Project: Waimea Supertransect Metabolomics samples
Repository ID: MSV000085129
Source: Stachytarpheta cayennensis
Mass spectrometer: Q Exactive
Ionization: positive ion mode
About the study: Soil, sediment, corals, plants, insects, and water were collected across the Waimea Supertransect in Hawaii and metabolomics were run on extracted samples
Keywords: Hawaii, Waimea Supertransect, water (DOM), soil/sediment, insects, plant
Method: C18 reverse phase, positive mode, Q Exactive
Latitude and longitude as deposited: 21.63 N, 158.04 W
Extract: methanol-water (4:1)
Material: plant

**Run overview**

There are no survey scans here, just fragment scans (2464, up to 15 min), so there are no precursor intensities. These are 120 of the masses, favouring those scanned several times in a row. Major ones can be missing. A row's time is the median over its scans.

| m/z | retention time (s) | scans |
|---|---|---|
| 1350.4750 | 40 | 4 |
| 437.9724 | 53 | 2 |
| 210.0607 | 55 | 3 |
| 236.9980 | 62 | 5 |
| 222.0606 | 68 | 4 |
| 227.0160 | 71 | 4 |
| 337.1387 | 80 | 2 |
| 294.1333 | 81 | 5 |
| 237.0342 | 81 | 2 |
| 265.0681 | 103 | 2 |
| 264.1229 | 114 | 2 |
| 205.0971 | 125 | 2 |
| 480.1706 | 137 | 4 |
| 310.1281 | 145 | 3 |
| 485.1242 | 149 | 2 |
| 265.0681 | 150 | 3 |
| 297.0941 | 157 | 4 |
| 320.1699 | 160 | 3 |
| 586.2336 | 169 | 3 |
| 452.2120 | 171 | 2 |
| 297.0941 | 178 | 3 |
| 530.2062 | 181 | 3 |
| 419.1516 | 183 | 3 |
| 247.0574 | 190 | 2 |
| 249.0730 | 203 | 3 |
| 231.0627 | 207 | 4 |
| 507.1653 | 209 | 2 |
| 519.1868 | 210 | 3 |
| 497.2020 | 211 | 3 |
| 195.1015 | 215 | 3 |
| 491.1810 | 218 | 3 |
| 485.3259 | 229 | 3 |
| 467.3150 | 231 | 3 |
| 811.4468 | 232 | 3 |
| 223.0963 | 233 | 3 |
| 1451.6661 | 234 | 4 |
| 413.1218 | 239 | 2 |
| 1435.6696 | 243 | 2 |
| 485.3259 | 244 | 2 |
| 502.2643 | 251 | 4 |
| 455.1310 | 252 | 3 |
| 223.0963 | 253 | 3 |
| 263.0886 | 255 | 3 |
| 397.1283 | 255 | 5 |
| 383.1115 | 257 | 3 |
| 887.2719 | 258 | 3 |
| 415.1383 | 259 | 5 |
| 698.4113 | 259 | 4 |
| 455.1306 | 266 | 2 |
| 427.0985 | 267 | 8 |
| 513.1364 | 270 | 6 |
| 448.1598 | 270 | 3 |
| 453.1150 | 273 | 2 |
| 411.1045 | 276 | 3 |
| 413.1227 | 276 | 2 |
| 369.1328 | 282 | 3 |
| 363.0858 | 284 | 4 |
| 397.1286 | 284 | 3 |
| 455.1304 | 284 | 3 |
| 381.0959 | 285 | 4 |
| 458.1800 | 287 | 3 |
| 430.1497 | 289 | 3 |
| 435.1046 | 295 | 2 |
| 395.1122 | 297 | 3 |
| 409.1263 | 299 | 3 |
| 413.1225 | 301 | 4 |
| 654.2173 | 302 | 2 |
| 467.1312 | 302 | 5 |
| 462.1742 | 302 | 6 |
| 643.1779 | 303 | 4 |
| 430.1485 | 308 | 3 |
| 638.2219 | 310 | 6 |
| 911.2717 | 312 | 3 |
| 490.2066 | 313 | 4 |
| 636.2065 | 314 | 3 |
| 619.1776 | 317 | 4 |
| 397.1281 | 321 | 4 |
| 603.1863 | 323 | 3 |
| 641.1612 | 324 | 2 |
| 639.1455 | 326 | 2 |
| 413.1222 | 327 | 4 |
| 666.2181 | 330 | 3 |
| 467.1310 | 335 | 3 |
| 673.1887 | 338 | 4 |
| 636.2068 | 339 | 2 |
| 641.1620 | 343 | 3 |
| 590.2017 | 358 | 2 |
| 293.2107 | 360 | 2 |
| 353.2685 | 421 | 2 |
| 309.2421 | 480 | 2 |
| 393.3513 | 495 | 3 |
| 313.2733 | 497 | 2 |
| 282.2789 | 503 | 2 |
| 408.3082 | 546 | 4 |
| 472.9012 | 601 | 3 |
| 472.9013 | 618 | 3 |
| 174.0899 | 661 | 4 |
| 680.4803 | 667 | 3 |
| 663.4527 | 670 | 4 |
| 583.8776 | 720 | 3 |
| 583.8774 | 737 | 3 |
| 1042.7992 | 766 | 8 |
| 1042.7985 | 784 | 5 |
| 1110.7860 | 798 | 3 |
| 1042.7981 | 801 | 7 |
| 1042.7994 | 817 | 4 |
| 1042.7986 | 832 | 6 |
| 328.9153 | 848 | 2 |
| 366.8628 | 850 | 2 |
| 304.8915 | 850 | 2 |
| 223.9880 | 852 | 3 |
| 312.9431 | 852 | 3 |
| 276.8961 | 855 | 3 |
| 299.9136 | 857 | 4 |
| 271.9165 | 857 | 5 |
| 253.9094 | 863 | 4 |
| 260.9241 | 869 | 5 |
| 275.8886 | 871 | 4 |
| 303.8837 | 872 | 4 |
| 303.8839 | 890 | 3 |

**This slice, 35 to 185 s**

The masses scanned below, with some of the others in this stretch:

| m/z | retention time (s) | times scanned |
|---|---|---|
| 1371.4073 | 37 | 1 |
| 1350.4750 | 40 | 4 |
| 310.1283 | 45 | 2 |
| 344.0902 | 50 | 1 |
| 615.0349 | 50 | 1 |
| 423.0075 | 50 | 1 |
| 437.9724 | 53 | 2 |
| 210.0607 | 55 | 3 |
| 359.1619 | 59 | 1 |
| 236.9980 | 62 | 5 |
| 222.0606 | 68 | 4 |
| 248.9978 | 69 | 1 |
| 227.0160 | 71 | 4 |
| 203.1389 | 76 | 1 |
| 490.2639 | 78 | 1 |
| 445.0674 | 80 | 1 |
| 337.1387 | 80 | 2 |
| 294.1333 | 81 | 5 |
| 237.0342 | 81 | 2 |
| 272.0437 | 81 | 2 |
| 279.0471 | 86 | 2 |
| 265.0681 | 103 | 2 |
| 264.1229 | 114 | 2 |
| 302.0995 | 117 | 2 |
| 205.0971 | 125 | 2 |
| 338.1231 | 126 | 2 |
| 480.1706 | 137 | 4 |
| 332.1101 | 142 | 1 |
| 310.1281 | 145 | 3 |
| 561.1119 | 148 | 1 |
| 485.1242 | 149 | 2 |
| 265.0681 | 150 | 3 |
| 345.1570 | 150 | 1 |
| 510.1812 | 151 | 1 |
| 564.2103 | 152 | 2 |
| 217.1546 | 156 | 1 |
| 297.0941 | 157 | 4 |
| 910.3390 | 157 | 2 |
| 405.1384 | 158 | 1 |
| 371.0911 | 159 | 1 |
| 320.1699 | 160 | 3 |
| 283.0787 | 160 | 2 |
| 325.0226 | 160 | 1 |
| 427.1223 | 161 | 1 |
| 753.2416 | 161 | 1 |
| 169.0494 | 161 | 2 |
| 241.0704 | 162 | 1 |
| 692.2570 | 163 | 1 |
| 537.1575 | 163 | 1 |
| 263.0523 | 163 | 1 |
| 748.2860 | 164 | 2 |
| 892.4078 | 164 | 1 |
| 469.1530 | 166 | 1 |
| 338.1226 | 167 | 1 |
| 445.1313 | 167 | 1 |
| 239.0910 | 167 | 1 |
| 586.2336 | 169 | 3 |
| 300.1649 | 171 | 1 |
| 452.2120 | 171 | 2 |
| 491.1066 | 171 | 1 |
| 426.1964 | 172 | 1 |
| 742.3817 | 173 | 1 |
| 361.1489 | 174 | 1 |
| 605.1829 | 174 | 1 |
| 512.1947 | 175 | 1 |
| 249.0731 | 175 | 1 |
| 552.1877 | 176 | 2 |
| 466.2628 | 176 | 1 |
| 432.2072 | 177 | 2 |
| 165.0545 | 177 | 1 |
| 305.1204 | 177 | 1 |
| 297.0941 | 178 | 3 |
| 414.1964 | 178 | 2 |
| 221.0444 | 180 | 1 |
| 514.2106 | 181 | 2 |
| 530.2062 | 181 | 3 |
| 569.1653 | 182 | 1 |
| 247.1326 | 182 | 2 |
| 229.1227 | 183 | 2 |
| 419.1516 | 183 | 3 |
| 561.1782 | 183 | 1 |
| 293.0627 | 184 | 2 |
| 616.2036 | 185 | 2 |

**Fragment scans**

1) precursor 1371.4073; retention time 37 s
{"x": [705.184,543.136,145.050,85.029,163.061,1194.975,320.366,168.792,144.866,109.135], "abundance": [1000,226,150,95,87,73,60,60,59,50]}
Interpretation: Fragments with one fitting formula: 163.061 C6H11O5+, 145.050 C6H9O4+.

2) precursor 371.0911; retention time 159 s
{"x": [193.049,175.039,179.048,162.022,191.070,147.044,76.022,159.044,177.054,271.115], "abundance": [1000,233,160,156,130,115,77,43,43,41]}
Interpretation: Tentative formulas, best first: C15H19N2O7S+ 0.36.

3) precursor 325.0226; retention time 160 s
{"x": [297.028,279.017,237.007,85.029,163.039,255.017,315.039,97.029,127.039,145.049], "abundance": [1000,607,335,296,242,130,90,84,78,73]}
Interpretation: Mass differences fit CO to 297.028, CH2O2 to 279.017. Tentative formulas, best first: C10H13O10S+ 0.73. Top candidate: [M+H]+ of C10H12O10S. If C10H13O10S+: assigned ions: 297.028 C9H13O9S+, 279.017 C9H11O8S+, 255.017 C7H11O8S+, 237.007 C7H9O7S+, 163.039 C9H7O3+, 145.049 C6H9O4+, 127.039 C6H7O3+, 97.029 C5H5O2+, 85.029 C4H5O2+.

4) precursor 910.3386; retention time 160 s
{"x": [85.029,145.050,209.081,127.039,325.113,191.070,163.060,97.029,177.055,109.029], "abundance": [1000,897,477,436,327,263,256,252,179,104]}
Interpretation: Ion C35H60NO26+, likely [M+NH4]+ of C35H56O26; structure open.
Peaks: 85.029: C4H5O2+ | 97.029: C5H5O2+ | 109.029: C6H5O2+ | 127.039: C6H7O3+ | 145.050: C6H9O4+ | 163.060: C6H11O5+ | 177.055: C10H9O3+ | 191.070: C11H11O3+ | 209.081: C11H13O4+ | 325.113: C12H21O10+

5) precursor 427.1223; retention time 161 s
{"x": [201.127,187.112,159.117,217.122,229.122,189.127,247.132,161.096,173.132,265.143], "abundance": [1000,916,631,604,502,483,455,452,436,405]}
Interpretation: Tentatively Theviridoside, COC(=O)C1=COC(OC2OC(CO)C(O)C(O)C2O)C2C(CO)=CCC12O or a related isomer (C17H24O11, [M+Na]+).
Possible structures for C17H24O11 [M+Na]+ (probability): Theviridoside, COC(=O)C1=COC(OC2OC(CO)C(O)C(O)C2O)C2C(CO)=CCC12O 0.20 | hastatoside, COC(=O)C1=COC(OC2OC(CO)C(O)C(O)C2O)C2C(C)CC(=O)C12O 0.06 | gardenoside, COC(=O)C1=COC(OC2OC(CO)C(O)C(O)C2O)C2C1C=CC2(O)CO 0.06 | COC(=O)C1=COC(OC2OC(CO)C(O)C(O)C2O)C2C1(O)CC1OC12C 0.05 | something else 0.63
Peaks: 159.117: C12H15+ | 161.096: C11H13O+ | 173.132: C13H17+ | 187.112: C13H15O+ | 189.127: C13H17O+ | 201.127: C14H17O+ | 217.122: C14H17O2+ | 229.122: C15H17O2+ | 247.132: C15H19O3+ | 265.143: C15H21O4+

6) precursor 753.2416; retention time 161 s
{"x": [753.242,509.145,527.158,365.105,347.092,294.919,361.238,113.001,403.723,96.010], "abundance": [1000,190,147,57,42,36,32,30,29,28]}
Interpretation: Ion C29H46NaO21+, likely [M+Na]+ of C29H46O21; structure open.
Peaks: 347.092: C21H15O5+ | 361.238: C22H33O4+ | 365.105: C12H22NaO11+ | 527.158: C18H32NaO16+ | 753.242: C29H46NaO21+ precursor

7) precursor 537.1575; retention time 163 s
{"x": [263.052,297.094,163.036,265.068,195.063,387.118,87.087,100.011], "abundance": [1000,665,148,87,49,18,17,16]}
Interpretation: Ion C23H30NaO13+, likely [M+Na]+ of C23H30O13; structure open.
Peaks: 163.036: C7H8NaO3+ | 195.063: C8H12NaO4+ | 263.052: C11H12NaO6+ | 265.068: C11H14NaO6+ | 297.094: C12H18NaO7+

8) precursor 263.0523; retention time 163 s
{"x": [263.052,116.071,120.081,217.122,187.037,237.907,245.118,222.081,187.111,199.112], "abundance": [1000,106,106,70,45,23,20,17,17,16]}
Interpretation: Fragments with one fitting formula: 116.071 C5H10NO2+.

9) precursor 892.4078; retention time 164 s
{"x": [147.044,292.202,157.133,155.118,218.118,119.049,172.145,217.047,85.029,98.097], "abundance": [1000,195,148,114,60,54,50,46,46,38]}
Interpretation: Best ion formula, uncertain: C43H62N3O17+.
Peaks: 85.029: C4H5O2+ | 119.049: C8H7O+ | 147.044: C9H7O2+ | 155.118: C8H15N2O+ | 157.133: C8H17N2O+ | 172.145: C8H18N3O+ | 218.118: C13H16NO2+ | 292.202: C16H26N3O2+

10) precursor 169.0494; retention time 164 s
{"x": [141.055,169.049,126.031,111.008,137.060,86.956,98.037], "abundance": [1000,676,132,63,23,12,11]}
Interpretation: [M+H]+ of C8H8O4; best candidate, uncertain: 2,6-Dimethoxyquinone, COC1=CC(=O)C=C(OC)C1=O. Class: Organooxygen compounds.
Possible structures for C8H8O4 [M+H]+ (probability): 2,6-Dimethoxyquinone, COC1=CC(=O)C=C(OC)C1=O 0.66 | 2,5-Dimethoxy-1,4-benzoquinone, COC1=CC(=O)C(OC)=CC1=O 0.08 | 4,5-dimethoxycyclohexa-3,5-diene-1,2-dione, COC1=CC(=O)C(=O)C=C1OC 0.07 | 3,5-dimethoxycyclohexa-3,5-diene-1,2-dione, COC1=CC(=O)C(=O)C(OC)=C1 0.03 | something else 0.16
Peaks: 111.008: C5H3O3+ (C3H6O lost) | 126.031: C6H6O3+• | 141.055: C7H9O3+ (CO lost) | 169.049: C8H9O4+ precursor

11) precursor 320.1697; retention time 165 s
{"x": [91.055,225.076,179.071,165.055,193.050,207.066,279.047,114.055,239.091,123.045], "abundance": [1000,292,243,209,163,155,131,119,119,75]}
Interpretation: Best ion formula, uncertain: C14H26NO7+. Another ion of the same compound would help confirm this.
Peaks: 91.055: C7H7+ | 123.045: C7H7O2+ | 165.055: C9H9O3+ | 207.066: C11H11O4+ | 225.076: C11H13O5+

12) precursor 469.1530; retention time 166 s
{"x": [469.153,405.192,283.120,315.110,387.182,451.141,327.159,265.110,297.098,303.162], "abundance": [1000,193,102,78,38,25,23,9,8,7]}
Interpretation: Tentative formulas, best first: C23H25N4O5S+ 0.16.

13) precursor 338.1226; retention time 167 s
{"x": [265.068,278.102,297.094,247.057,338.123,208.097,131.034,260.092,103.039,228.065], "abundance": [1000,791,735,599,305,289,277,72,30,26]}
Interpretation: Mass differences fit C2H4O2 to 278.102. Fragments with one fitting formula: 131.034 C5H7O4+.

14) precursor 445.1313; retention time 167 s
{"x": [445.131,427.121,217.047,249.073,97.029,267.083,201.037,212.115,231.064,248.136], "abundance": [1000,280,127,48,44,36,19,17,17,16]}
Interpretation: Ion C17H26NaO12+, likely [M+Na]+ of C17H26O12; structure open.
Peaks: 97.029: C5H5O2+ | 201.037: C6H10NaO6+ | 217.047: C10H10NaO4+ | 231.064: C11H12NaO4+ | 249.073: C11H14NaO5+ | 267.083: C11H16NaO6+ | 427.121: C17H24NaO11+ (H2O lost) | 445.131: C17H26NaO12+ precursor

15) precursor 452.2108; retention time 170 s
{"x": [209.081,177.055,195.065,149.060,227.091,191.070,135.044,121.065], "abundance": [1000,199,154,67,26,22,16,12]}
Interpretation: Tentatively 7-O-Ethylmorroniside, CCOC1CC2C(C(=O)OC)=COC(OC3OC(CO)C(O)C(O)C3O)C2C(C)O1 or a related isomer (C19H30O11, [M+NH4]+).
Possible structures for C19H30O11 [M+NH4]+ (probability): 7-O-Ethylmorroniside, CCOC1CC2C(C(=O)OC)=COC(OC3OC(CO)C(O)C(O)C3O)C2C(C)O1 0.36 | Secologanin dimethyl acetal, C=CC1C(OC2OC(CO)C(O)C(O)C2O)OC=C(C(=O)OC)C1CC(OC)OC 0.04 | CCOC1CC(C)(O)C2C(OC3OC(CO)C(O)C(O)C3O)OC=C(C(=O)OC)C12 (in silico) 0.04 | CCOC1(C)CC(O)C2C(C(=O)OC)=COC(OC3OC(CO)C(O)C(O)C3O)C21 (in silico) 0.03 | something else 0.53
Peaks: 149.060: C9H9O2+ | 177.055: C10H9O3+ | 195.065: C10H11O4+ | 209.081: C11H13O4+

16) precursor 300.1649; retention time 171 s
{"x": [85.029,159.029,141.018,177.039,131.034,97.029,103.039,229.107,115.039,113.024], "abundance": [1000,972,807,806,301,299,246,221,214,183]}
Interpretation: Fragments with one fitting formula: 115.039 C5H7O3+, 113.024 C5H5O3+, 103.039 C4H7O3+, 97.029 C5H5O2+, 85.029 C4H5O2+.

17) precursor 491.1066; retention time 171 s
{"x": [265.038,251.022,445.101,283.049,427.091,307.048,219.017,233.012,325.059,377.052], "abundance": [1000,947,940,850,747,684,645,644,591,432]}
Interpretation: Reads as metal adduct ion.

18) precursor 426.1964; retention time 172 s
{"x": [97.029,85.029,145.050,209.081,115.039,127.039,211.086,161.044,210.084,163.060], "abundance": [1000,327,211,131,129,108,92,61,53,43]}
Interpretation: Ion C17H32NO11+, likely [M+NH4]+ of C17H28O11; structure open.
Peaks: 85.029: C4H5O2+ | 97.029: C5H5O2+ | 115.039: C5H7O3+ | 127.039: C6H7O3+ | 145.050: C6H9O4+ | 161.044: C6H9O5+ | 163.060: C6H11O5+ | 209.081: C11H13O4+

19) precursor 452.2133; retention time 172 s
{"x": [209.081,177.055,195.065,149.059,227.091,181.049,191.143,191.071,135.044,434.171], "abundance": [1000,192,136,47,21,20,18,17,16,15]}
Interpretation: Tentatively 7-O-Ethylmorroniside, CCOC1CC2C(C(=O)OC)=COC(OC3OC(CO)C(O)C(O)C3O)C2C(C)O1 or a related isomer (C19H30O11, [M+NH4]+).
Possible structures for C19H30O11 [M+NH4]+ (probability): 7-O-Ethylmorroniside, CCOC1CC2C(C(=O)OC)=COC(OC3OC(CO)C(O)C(O)C3O)C2C(C)O1 0.36 | Secologanin dimethyl acetal, C=CC1C(OC2OC(CO)C(O)C(O)C2O)OC=C(C(=O)OC)C1CC(OC)OC 0.04 | CCOC1CC(C)(O)C2C(OC3OC(CO)C(O)C(O)C3O)OC=C(C(=O)OC)C12 (in silico) 0.04 | CCOC1(C)CC(O)C2C(C(=O)OC)=COC(OC3OC(CO)C(O)C(O)C3O)C21 (in silico) 0.03 | something else 0.53
Peaks: 149.059: C9H9O2+ | 177.055: C10H9O3+ | 195.065: C10H11O4+ | 209.081: C11H13O4+

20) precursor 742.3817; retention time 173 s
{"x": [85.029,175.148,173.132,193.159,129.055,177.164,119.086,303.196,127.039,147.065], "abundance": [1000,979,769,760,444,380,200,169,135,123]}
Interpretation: Ion C33H60NO17+, likely [M+NH4]+ of C33H56O17; structure open.
Peaks: 85.029: C4H5O2+ | 119.086: C9H11+ | 127.039: C6H7O3+ | 129.055: C6H9O3+ | 147.065: C6H11O4+ | 173.132: C13H17+ | 175.148: C13H19+ | 177.164: C13H21+ | 193.159: C13H21O+ | 303.196: C19H27O3+

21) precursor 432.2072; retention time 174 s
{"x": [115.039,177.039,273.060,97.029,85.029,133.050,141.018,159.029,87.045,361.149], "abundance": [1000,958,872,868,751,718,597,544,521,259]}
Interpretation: Ion C16H34NO12+, likely [M+NH4]+ of C16H30O12; structure open.
Peaks: 85.029: C4H5O2+ | 87.045: C4H7O2+ | 97.029: C5H5O2+ | 115.039: C5H7O3+ | 133.050: C5H9O4+ | 141.018: C6H5O4+ | 159.029: C6H7O5+ | 177.039: C6H9O6+ | 361.149: C16H25O9+

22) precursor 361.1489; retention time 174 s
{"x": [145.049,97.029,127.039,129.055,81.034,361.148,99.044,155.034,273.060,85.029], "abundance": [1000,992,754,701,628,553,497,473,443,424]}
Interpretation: Best ion formula, uncertain: C16H25O9+.
Peaks: 81.034: C5H5O+ | 85.029: C4H5O2+ | 97.029: C5H5O2+ | 99.044: C5H7O2+ | 127.039: C6H7O3+ | 129.055: C6H9O3+ | 145.049: C6H9O4+ | 155.034: C7H7O4+ | 273.060: C11H13O8+ (C5H12O lost) | 361.148: C16H25O9+ precursor

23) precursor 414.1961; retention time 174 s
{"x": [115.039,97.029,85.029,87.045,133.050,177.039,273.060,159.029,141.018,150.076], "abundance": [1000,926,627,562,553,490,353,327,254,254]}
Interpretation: Composition C16H32NO11+; not identified further.
Peaks: 85.029: C4H5O2+ | 87.045: C4H7O2+ | 97.029: C5H5O2+ | 115.039: C5H7O3+ | 133.050: C5H9O4+ | 141.018: C6H5O4+ | 150.076: C5H12NO4+ | 159.029: C6H7O5+ | 177.039: C6H9O6+

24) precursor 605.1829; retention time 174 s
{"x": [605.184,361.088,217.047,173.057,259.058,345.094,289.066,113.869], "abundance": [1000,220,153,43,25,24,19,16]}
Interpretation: Ion C27H34NaO14+, likely [M+Na]+ of C27H34O14; structure open.

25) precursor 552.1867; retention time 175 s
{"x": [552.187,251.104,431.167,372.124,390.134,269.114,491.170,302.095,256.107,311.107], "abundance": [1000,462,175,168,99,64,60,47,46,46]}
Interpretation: Ion C24H35NNaO10S+, likely [M+Na]+ of C24H35NO10S; structure open. Class: Organooxygen compounds. Another ion of the same compound would help confirm this.
Peaks: 251.104: C15H16NaO2+ | 256.107: C14H17NaO3+• | 269.114: C15H18NaO3+ | 372.124: C18H23NNaO4S+ | 390.134: C18H25NNaO5S+ | 431.167: C21H28NaO8+ | 552.187: C24H35NNaO10S+ precursor

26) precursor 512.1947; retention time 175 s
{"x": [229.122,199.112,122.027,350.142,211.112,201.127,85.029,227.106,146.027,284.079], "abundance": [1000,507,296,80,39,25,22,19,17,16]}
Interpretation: Best ion formula, uncertain: C24H34NO9S+.
Peaks: 122.027: C3H8NO2S+ | 199.112: C14H15O+ | 229.122: C15H17O2+ | 350.142: C18H24NO4S+

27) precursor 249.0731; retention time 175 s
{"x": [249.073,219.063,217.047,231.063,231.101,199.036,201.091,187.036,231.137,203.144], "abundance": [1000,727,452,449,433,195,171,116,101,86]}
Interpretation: [M+Na]+ of C11H14O5; best candidate, uncertain: Genipin, COC(=O)C1=COC(O)C2C(CO)=CCC12.
Possible structures for C11H14O5 [M+Na]+ (probability): Genipin, COC(=O)C1=COC(O)C2C(CO)=CCC12 0.52 | COCC1=COC(O)C2C1=CC(O)C21CO1 (in silico) 0.03 | something else 0.45
Peaks: 187.036: C9H8NaO3+ (C2H6O2 lost) | 217.047: C10H10NaO4+ (CH4O lost) | 219.063: C10H12NaO4+ (CH2O lost) | 231.063: C11H12NaO4+ (H2O lost) | 249.073: C11H14NaO5+ precursor

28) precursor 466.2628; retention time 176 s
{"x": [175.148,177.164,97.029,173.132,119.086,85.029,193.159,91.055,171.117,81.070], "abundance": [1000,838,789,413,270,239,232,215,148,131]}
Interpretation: Best ion formula, uncertain: C21H40NO10+.
Peaks: 81.070: C6H9+ | 85.029: C4H5O2+ | 91.055: C7H7+ | 97.029: C5H5O2+ | 119.086: C9H11+ | 171.117: C13H15+ | 173.132: C13H17+ | 175.148: C13H19+ | 177.164: C13H21+ | 193.159: C13H21O+

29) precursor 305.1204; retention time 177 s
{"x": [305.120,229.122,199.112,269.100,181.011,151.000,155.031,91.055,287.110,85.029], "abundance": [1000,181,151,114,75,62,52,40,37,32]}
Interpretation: Best ion formula, uncertain: C11H22NaO8+. Another ion of the same compound would help confirm this.

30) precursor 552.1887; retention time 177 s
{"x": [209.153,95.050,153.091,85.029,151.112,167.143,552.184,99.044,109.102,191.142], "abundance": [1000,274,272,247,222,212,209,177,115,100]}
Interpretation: Best ion formula, uncertain: C24H35NNaO10S+. Another ion of the same compound would help confirm this.
Peaks: 85.029: C4H5O2+ | 95.050: C6H7O+ | 99.044: C5H7O2+ | 109.102: C8H13+ | 151.112: C10H15O+ | 153.091: C9H13O2+ | 167.143: C11H19O+ | 191.142: C13H19O+ | 209.153: C13H21O2+ | 552.184: C24H35NNaO10S+ precursor

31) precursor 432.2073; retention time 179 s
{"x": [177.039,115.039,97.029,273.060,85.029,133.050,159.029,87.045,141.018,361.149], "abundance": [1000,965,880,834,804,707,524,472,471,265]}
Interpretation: Ion C16H34NO12+, likely [M+NH4]+ of C16H30O12; structure open.
Peaks: 85.029: C4H5O2+ | 87.045: C4H7O2+ | 97.029: C5H5O2+ | 115.039: C5H7O3+ | 133.050: C5H9O4+ | 141.018: C6H5O4+ | 159.029: C6H7O5+ | 177.039: C6H9O6+ | 361.149: C16H25O9+

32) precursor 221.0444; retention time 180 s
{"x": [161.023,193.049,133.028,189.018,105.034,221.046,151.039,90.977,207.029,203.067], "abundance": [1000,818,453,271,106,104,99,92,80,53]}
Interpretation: Composition C11H9O5+; not identified further.
Peaks: 105.034: C7H5O+ | 133.028: C8H5O2+ (C3H4O3 lost) | 151.039: C8H7O3+ (C3H2O2 lost) | 161.023: C9H5O3+ (C2H4O2 lost) | 193.049: C10H9O4+ (CO lost) | 207.029: C10H7O5+ (CH2 lost) | 221.046: C11H9O5+ precursor

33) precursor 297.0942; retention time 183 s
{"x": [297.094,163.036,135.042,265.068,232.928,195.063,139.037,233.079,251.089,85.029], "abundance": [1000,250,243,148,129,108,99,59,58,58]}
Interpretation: Ion C12H18NaO7+, likely [M+Na]+ of C12H18O7; structure open.
Possible structures for C12H18O7 [M+Na]+ (probability): COC(=O)C1C(OC)OC(O)C2C(C)OC(=O)CC12 0.10 | something else 0.90
Peaks: 85.029: C4H5O2+ | 135.042: C6H8NaO2+ | 139.037: C5H8NaO3+ | 163.036: C7H8NaO3+ | 195.063: C8H12NaO4+ | 233.079: C11H14NaO4+ (CH2O2 + H2O lost) | 251.089: C11H16NaO5+ (CH2O2 lost) | 297.094: C12H18NaO7+ precursor

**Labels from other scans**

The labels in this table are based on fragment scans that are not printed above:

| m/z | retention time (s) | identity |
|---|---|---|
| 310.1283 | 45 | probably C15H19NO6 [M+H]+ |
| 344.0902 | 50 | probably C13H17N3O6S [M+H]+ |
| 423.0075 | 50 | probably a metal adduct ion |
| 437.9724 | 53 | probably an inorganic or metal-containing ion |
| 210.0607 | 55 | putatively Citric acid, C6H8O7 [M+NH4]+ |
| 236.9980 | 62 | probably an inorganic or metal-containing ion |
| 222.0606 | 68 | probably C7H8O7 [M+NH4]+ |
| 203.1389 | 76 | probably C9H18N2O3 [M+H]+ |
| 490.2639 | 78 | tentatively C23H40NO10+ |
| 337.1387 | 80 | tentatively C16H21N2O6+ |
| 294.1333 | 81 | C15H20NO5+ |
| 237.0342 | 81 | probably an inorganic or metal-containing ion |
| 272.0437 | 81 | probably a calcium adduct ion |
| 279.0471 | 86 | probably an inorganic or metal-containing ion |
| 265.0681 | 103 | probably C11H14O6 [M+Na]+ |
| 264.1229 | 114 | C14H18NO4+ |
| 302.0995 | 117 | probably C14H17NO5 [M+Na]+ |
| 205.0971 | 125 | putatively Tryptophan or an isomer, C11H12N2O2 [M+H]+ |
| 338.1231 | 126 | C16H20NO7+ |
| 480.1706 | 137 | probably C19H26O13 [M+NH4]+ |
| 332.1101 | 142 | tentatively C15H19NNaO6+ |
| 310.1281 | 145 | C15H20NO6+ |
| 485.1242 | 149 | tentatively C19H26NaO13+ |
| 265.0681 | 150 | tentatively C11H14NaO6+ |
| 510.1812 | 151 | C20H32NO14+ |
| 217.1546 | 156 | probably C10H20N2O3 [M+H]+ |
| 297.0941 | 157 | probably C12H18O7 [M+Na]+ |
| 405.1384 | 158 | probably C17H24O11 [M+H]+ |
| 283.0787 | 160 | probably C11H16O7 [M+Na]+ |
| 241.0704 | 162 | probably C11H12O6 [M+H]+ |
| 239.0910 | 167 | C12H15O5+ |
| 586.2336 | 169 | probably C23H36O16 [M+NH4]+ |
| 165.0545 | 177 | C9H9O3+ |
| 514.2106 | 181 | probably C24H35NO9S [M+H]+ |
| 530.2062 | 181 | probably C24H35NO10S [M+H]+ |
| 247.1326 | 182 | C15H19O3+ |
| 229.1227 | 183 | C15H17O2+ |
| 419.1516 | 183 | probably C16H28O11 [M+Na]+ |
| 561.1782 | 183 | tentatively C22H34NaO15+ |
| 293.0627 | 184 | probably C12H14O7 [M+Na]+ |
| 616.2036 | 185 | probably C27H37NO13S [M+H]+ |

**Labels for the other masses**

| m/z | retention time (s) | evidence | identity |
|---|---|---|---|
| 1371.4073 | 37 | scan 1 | unlabelled |
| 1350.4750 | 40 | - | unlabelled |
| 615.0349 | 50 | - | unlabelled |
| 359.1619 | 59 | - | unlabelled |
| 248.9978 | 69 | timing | probably [M+2Na-H]+ of the molecule that gives 222.0606 (C7H8O7) |
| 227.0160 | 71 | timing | probably [M+Na]+ of the molecule that gives 222.0606 (C7H8O7) |
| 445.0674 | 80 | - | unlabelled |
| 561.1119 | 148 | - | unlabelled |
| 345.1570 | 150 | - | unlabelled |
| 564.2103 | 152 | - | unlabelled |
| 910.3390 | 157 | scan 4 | probably C35H56O26 [M+NH4]+ |
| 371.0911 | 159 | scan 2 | unlabelled |
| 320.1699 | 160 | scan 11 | tentatively C14H26NO7+ |
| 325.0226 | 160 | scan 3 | unlabelled |
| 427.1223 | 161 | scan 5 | tentatively Theviridoside or an isomer, C17H24O11 [M+Na]+ |
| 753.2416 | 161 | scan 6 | probably C29H46O21 [M+Na]+ |
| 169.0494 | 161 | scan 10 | tentatively 2,6-Dimethoxyquinone, C8H8O4 [M+H]+ |
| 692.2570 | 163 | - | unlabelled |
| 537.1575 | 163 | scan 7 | probably C23H30O13 [M+Na]+ |
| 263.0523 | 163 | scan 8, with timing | probably [M+Na]+ of the molecule that gives 241.0704 (C11H12O6) |
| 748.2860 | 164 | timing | probably [M+NH4]+ of the molecule that gives 753.2416 (C29H46O21) |
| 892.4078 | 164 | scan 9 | tentatively C43H62N3O17+ |
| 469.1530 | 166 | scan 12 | unlabelled |
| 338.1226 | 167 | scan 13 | unlabelled |
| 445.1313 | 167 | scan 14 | probably C17H26O12 [M+Na]+ |
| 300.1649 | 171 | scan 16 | unlabelled |
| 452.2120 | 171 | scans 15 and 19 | tentatively 7-O-Ethylmorroniside or an isomer, C19H30O11 [M+NH4]+ |
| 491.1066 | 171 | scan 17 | probably a metal adduct ion |
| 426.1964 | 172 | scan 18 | probably C17H28O11 [M+NH4]+ |
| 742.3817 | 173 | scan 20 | probably C33H56O17 [M+NH4]+ |
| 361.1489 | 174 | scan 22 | tentatively C16H25O9+ |
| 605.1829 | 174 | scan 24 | probably C27H34O14 [M+Na]+ |
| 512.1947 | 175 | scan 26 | tentatively C24H34NO9S+ |
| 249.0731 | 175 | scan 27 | tentatively Genipin, C11H14O5 [M+Na]+ |
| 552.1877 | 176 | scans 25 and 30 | probably C24H35NO10S [M+Na]+ |
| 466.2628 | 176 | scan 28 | tentatively C21H40NO10+ |
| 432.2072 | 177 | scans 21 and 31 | probably C16H30O12 [M+NH4]+ |
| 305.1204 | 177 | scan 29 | tentatively C11H22NaO8+ |
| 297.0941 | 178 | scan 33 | probably C12H18O7 [M+Na]+ |
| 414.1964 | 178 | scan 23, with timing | probably [M+NH4]+ of the molecule that gives 419.1516 (C16H28O11) |
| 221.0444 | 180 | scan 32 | C11H9O5+ |
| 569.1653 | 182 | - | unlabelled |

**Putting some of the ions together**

- At 68 s, 3 masses probably come from one molecule, C7H8O7: 222.0606 [M+NH4]+, 227.0160 [M+Na]+ and 248.9978 [M+2Na-H]+.
- At 161 s, 2 masses probably come from one molecule, C29H46O21: 753.2416 [M+Na]+ and 748.2860 [M+NH4]+.
- At 162 s, 2 masses probably come from one molecule, C11H12O6: 241.0704 [M+H]+ and 263.0523 [M+Na]+.
- At 183 s, 2 masses probably come from one molecule, C16H28O11: 419.1516 [M+Na]+ and 414.1964 [M+NH4]+.